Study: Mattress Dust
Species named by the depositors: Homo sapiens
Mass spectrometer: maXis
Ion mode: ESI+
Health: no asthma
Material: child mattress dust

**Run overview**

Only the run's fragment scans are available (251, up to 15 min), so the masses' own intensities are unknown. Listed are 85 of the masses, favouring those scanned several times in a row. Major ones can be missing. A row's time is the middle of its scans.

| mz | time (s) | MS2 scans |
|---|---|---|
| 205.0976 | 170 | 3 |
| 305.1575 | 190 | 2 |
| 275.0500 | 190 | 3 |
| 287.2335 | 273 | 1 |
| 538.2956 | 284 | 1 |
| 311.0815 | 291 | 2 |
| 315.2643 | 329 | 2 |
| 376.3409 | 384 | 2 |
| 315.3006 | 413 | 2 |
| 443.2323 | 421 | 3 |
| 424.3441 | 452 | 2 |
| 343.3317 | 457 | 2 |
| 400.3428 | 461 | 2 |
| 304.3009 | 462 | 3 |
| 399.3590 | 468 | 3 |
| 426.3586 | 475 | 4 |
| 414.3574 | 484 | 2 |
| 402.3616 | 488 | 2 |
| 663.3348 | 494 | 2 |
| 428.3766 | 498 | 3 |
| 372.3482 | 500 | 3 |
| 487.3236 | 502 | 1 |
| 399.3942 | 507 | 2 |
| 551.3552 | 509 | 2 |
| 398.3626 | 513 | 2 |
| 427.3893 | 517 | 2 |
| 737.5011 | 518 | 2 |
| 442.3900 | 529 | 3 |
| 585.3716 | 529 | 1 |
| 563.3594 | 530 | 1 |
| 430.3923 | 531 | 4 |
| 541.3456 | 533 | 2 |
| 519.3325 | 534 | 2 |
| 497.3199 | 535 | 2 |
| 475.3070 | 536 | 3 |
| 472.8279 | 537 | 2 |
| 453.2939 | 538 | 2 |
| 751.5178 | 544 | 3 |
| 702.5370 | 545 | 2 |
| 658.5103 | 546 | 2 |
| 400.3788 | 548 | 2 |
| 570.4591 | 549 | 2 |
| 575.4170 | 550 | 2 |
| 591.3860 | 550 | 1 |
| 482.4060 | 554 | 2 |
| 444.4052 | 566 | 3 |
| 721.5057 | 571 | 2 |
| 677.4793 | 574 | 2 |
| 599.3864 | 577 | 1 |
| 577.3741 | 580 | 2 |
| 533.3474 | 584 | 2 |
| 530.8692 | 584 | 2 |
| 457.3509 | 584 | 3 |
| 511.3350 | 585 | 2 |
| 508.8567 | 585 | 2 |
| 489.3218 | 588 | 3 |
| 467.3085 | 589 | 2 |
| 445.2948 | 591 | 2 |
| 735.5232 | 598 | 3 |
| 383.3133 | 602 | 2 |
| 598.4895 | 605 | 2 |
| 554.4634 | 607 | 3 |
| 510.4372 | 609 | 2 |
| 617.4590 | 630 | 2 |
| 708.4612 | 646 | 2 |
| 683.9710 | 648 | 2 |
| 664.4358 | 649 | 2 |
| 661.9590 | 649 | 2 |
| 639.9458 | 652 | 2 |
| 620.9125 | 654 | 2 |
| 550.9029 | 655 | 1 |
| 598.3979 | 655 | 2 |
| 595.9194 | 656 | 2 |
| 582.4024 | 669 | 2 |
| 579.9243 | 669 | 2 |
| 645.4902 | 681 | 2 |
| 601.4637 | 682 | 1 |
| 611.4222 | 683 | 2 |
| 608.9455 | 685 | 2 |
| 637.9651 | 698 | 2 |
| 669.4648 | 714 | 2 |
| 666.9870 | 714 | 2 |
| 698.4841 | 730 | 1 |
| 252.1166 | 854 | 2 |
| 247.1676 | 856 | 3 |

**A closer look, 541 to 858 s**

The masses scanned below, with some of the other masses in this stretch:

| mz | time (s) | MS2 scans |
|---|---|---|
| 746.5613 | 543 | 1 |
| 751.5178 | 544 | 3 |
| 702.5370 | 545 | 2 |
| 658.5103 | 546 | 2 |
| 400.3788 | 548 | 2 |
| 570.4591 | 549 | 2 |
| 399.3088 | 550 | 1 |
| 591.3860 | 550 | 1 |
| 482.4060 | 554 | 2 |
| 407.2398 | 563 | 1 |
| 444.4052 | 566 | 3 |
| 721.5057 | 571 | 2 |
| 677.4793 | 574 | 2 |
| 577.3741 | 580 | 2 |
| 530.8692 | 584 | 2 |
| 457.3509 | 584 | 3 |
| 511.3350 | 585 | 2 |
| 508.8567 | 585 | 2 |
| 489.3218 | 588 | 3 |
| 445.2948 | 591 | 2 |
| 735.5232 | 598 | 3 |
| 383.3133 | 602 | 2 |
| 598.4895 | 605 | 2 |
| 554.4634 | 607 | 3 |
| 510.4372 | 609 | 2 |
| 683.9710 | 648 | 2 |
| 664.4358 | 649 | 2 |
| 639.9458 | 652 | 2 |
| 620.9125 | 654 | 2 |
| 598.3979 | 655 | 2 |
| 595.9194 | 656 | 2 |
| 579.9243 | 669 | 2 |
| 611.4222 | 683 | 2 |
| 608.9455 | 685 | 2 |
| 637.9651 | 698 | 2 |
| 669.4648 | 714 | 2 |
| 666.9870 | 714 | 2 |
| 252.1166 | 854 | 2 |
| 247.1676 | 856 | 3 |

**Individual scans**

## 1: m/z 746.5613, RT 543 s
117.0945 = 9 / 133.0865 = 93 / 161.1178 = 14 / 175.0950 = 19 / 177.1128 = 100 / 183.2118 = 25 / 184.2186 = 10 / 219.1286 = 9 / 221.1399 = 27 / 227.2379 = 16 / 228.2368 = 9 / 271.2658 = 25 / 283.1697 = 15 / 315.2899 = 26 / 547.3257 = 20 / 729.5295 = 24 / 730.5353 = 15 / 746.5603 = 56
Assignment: Tentative composition C37H80NO13+.
Fragment ions:
  161.1178: C8H17O3+
  175.0950: C8H15O4+
  177.1128: C8H17O4+
  183.2118: C13H27+
  221.1399: C10H21O5+
  227.2379: C15H31O+
  271.2658: C17H35O2+
  283.1697: C19H23O2+
  315.2899: C19H39O3+
  547.3257: C24H51O13+ (loss of C13H29N)
  729.5295: C37H77O13+ (loss of NH3)
  730.5353: C36H76NO13+ (loss of CH4)
  746.5603: precursor
Chance of each structure for C37H76O13 [M+NH4]+:
  CCCCCCCCCCCCCOCCOCCOCCOCCOCCOCCOCCOCCOCCOCCOCCOCCO, p=0.28
  CC(C)CCCCCCCCCCOCCOCCOCCOCCOCCOCCOCCOCCOCCOCCOCCOCCO, p=0.04
  CCCCCCC(CCCCC)COCCOCCOCCOCCOCCOCCOCCOCCOCCOCCOCCOCCO, p=0.03
  not listed, p=0.65

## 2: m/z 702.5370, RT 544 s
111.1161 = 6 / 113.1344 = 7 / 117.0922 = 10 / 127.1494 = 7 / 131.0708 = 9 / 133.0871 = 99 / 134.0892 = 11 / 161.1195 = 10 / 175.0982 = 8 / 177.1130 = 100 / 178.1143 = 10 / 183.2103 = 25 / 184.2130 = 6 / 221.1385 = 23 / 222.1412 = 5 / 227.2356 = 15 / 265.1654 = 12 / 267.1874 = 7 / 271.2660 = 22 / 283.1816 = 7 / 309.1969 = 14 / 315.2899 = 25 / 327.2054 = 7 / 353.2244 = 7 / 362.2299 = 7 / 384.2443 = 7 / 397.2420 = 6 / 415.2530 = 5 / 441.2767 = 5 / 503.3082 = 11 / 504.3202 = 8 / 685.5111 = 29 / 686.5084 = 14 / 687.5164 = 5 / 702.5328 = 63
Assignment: Ion C35H76NO12+, likely [M+NH4]+ of C35H72O12; structure open.
Fragment ions:
  111.1161: C8H15+
  117.0922: C6H13O2+
  127.1494: C9H19+
  131.0708: C6H11O3+
  175.0982: C8H15O4+
  177.1130: C8H17O4+
  183.2103: C13H27+
  221.1385: C10H21O5+
  227.2356: C15H31O+
  265.1654: C12H25O6+
  271.2660: C17H35O2+
  315.2899: C19H39O3+
  362.2299: C21H32NO4+
  415.2530: C18H39O10+
  503.3082: C22H47O12+ (loss of C13H29N)
  685.5111: C35H73O12+ (loss of NH3)
  686.5084: C34H72NO12+ (loss of CH4)
  702.5328: precursor
Chance of each structure for C35H72O12 [M+NH4]+:
  CCCCCCCCCCCCCOCCOCCOCCOCCOCCOCCOCCOCCOCCOCCOCCO, p=0.32
  CC(C)CCCCCCCCCCOCCOCCOCCOCCOCCOCCOCCOCCOCCOCCOCCO, p=0.04
  not listed, p=0.64

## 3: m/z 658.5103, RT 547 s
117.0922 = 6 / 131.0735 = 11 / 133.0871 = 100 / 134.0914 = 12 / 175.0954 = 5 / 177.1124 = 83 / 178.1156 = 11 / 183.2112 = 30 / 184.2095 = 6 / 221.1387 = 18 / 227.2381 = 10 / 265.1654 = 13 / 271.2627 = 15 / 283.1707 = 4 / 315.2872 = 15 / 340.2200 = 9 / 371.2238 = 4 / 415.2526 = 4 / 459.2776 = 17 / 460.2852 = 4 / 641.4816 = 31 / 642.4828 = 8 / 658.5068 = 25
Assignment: Tentatively C13-Alcohol-10-ethoxylate, CCCCCCCCCCCCCOCCOCCOCCOCCOCCOCCOCCOCCOCCOCCO or a related isomer (C33H68O11, [M+NH4]+). Likely class: Organooxygen compounds.
Fragment ions:
  117.0922: C6H13O2+
  175.0954: C8H15O4+
  177.1124: C8H17O4+
  183.2112: C13H27+
  221.1387: C10H21O5+
  227.2381: C15H31O+
  265.1654: C12H25O6+
  271.2627: C17H35O2+
  283.1707: C19H23O2+
  315.2872: C19H39O3+
  371.2238: C16H35O9+
  415.2526: C18H39O10+
  459.2776: C20H43O11+ (loss of C13H29N)
  641.4816: C33H69O11+ (loss of NH3)
  658.5068: precursor
Chance of each structure for C33H68O11 [M+NH4]+:
  C13-Alcohol-10-ethoxylate, CCCCCCCCCCCCCOCCOCCOCCOCCOCCOCCOCCOCCOCCOCCO, p=0.41
  CC(C)CCCCCCCCCCOCCOCCOCCOCCOCCOCCOCCOCCOCCOCCO, p=0.04
  not listed, p=0.55

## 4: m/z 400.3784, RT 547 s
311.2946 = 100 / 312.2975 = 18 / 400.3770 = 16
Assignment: Tentatively 2-hydroxyethyl-dimethyl-(2-octadecanoyloxyethyl)azanium, CCCCCCCCCCCCCCCCCC(=O)OCC[N+](C)(C)CCO or a related isomer (C24H50NO3, [M]+).
Fragment ions:
  311.2946: C20H39O2+ (loss of C4H11NO)
  400.3770: precursor

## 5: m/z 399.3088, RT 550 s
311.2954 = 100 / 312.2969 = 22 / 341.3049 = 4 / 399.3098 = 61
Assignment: Tentatively 2-[2-[2-(2-tridecan-7-yloxyethoxy)ethoxy]ethoxy]ethanol, CCCCCCC(CCCCCC)OCCOCCOCCOCCO or a related isomer (C21H44O5, [M+Na]+). Likely class: Organooxygen compounds. Another ion of the same compound would help confirm this.
Fragment ions:
  311.2954: C20H39O2+
  341.3049: C21H41O3+
  399.3098: precursor

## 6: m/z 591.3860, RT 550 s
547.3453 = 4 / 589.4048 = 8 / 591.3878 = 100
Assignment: The ion is C29H60KO9+. Another ion of the same compound would help confirm this.

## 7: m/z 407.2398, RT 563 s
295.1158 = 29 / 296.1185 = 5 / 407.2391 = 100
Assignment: Tentative composition C21H36NaO6+.
Fragment ions:
  295.1158: C13H20NaO6+ (loss of C8H16)
  407.2391: precursor

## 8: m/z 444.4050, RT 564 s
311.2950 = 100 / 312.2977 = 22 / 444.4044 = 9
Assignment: Tentative composition C26H54NO4+.
Fragment ions:
  311.2950: C20H39O2+ (loss of C6H15NO2)
  444.4044: precursor
Chance of each structure for C26H54NO4 [M]+:
  CCCCCCCCCCCCCCCCCC(=O)OCC[N+](C)(C)CCOCCO (in silico), p=0.11
  not listed, p=0.89

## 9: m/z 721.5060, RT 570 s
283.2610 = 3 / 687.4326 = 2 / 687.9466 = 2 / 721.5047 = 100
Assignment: The ion is C36H74NaO12+. Another ion of the same compound would help confirm this.

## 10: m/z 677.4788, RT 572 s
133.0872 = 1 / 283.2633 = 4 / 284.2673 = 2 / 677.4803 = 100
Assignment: Tentatively CCCCCCCCCCCCCCOCCOCCOCCOCCOCCOCCOCCOCCOCCOCCO or a related isomer (C34H70O11, [M+Na]+). Another ion of the same compound would help confirm this.
Fragment ions:
  283.2633: C18H35O2+
  677.4803: precursor

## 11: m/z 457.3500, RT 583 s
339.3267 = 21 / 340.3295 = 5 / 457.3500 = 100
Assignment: Tentative composition C24H50NaO6+. Another ion of the same compound would help confirm this.
Fragment ions:
  339.3267: C22H43O2+
  457.3500: precursor

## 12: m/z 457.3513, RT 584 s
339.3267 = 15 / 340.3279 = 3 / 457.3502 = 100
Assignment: Tentative composition C24H50NaO6+. Another ion of the same compound would help confirm this.
Fragment ions:
  339.3267: C22H43O2+
  457.3502: precursor

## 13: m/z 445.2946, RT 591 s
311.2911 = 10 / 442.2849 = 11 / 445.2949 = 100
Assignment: Tentative composition C27H41O5+. Another ion of the same compound would help confirm this.

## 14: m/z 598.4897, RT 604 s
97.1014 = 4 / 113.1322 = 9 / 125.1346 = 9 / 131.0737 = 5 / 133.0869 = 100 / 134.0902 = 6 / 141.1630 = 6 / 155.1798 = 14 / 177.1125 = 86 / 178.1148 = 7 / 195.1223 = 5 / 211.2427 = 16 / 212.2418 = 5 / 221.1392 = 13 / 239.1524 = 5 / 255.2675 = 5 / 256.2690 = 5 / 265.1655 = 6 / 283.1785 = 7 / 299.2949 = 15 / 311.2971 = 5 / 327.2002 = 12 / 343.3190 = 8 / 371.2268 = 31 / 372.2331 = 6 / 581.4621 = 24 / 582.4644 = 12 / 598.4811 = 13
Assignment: Tentatively CCCCCCCCCCCCCCCOCCOCCOCCOCCOCCOCCOCCOCCO or a related isomer (C31H64O9, [M+NH4]+). Likely class: Organooxygen compounds.
Fragment ions:
  97.1014: C7H13+
  113.1322: C8H17+
  141.1630: C10H21+
  155.1798: C11H23+
  195.1223: C8H19O5+
  211.2427: C15H31+
  255.2675: C17H35O+
  265.1655: C12H25O6+
  299.2949: C19H39O2+
  311.2971: C20H39O2+
  327.2002: C14H31O8+
  371.2268: C16H35O9+
  581.4621: C31H65O9+ (loss of NH3)
Chance of each structure for C31H64O9 [M+NH4]+:
  CCCCCCCCCCCCCCCOCCOCCOCCOCCOCCOCCOCCOCCO, p=0.41
  not listed, p=0.59

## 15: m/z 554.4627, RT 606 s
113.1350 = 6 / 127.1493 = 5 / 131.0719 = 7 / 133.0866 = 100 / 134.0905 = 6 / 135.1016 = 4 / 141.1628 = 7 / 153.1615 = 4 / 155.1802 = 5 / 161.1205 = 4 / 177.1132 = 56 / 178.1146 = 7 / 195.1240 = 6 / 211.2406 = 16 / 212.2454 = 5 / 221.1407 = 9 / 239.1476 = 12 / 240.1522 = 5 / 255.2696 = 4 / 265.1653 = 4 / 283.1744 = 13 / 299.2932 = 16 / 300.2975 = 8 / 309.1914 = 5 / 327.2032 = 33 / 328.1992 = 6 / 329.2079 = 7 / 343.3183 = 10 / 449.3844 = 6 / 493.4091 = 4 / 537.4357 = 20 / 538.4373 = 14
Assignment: Tentatively CCCCCCCCCCCCCCCOCCOCCOCCOCCOCCOCCOCCO or a related isomer (C29H60O8, [M+NH4]+). Likely class: Organooxygen compounds.
Fragment ions:
  127.1493: C9H19+
  131.0719: C6H11O3+
  135.1016: C6H15O3+
  141.1628: C10H21+
  155.1802: C11H23+
  195.1240: C8H19O5+
  211.2406: C15H31+
  239.1476: C10H23O6+
  255.2696: C17H35O+
  265.1653: C12H25O6+
  283.1744: C12H27O7+
  299.2932: C19H39O2+
  327.2032: C14H31O8+
  328.1992: C13H30NO8+
  449.3844: C25H53O6+ (loss of C4H11NO2)
  493.4091: C27H57O7+ (loss of C2H7NO)
  537.4357: C29H61O8+ (loss of NH3)
  538.4373: C28H60NO8+ (loss of CH4)

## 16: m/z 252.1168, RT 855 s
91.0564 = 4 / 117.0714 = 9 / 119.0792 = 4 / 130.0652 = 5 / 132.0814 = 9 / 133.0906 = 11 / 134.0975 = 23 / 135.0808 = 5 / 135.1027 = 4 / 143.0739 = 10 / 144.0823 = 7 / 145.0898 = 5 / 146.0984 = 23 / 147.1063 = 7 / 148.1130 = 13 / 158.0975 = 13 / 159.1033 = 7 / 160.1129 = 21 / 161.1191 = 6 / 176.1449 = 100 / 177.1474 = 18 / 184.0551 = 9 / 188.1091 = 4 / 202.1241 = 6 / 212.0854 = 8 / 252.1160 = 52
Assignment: Formula candidates: C12H18N3OS+ 0.29. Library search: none.

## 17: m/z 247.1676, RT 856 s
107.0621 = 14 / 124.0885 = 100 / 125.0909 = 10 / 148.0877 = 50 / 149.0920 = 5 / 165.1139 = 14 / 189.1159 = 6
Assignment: Tentative composition C12H19N6+.
Fragment ions:
  107.0621: C6H7N2+ (loss of C6H12N4)
  124.0885: C6H10N3+ (loss of C6H9N3)
  148.0877: C8H10N3+ (loss of C4H9N3)
  165.1139: C8H13N4+ (loss of C4H6N2)

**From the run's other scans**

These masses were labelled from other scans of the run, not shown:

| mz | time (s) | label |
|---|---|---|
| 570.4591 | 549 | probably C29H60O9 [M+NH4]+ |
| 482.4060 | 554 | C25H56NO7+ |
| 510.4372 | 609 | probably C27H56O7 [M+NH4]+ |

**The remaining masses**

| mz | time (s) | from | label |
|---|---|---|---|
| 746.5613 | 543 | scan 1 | tentatively C37H80NO13+ |
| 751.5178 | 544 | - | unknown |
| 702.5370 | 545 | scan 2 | probably C35H72O12 [M+NH4]+ |
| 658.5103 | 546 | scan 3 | tentatively C13-Alcohol-10-ethoxylate or an isomer, C33H68O11 [M+NH4]+, usually a lab contaminant |
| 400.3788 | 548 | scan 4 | tentatively 2-hydroxyethyl-dimethyl-(2-octadecanoyloxyethyl)azanium or an isomer, C24H50NO3 [M]+, usually a lab contaminant |
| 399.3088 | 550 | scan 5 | tentatively 2-[2-[2-(2-tridecan-7-yloxyethoxy)ethoxy]ethoxy]ethanol or an isomer, C21H44O5 [M+Na]+, usually a lab contaminant |
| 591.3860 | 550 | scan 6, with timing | probably [M+K]+ of the molecule that gives 570.4591 (C29H60O9) |
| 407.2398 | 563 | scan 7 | tentatively C21H36NaO6+ |
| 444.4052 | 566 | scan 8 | tentatively C26H54NO4+ |
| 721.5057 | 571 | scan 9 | probably C36H74NaO12+ |
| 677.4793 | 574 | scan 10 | tentatively CCCCCCCCCCCCCCOCCOCCOCCOCCOCCOCCOCCOCCOCCOCCO or an isomer, C34H70O11 [M+Na]+, usually a lab contaminant |
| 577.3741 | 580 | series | probably an ethoxylated polymer, in a series 44.026 Da apart in neutral mass |
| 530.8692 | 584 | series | probably an ethoxylated polymer, in a series 44.026 Da apart in neutral mass |
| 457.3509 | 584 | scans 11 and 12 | tentatively C24H50NaO6+ |
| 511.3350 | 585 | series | probably an ethoxylated polymer, in a series 44.026 Da apart in neutral mass |
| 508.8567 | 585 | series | probably an ethoxylated polymer, in a series 44.026 Da apart in neutral mass |
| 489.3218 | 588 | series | probably an ethoxylated polymer, in a series 44.026 Da apart in neutral mass |
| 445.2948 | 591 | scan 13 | tentatively C27H41O5+, in a PEG-type series, so probably a contaminant |
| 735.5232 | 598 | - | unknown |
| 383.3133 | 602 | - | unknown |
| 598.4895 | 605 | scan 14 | tentatively CCCCCCCCCCCCCCCOCCOCCOCCOCCOCCOCCOCCOCCO or an isomer, C31H64O9 [M+NH4]+, usually a lab contaminant |
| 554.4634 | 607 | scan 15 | tentatively CCCCCCCCCCCCCCCOCCOCCOCCOCCOCCOCCOCCO or an isomer, C29H60O8 [M+NH4]+, usually a lab contaminant |
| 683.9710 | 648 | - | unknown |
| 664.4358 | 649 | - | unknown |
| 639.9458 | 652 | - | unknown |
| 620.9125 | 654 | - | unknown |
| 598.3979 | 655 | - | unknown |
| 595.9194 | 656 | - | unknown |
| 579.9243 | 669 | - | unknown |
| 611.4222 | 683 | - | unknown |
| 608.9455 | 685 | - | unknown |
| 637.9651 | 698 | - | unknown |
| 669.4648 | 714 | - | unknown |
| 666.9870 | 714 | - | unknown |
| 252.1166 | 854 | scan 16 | unknown |
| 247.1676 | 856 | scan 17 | tentatively C12H19N6+ |

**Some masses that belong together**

- At 549 s, 2 masses probably come from one molecule, C29H60O9: 570.4591 [M+NH4]+ and 591.3860 [M+K]+.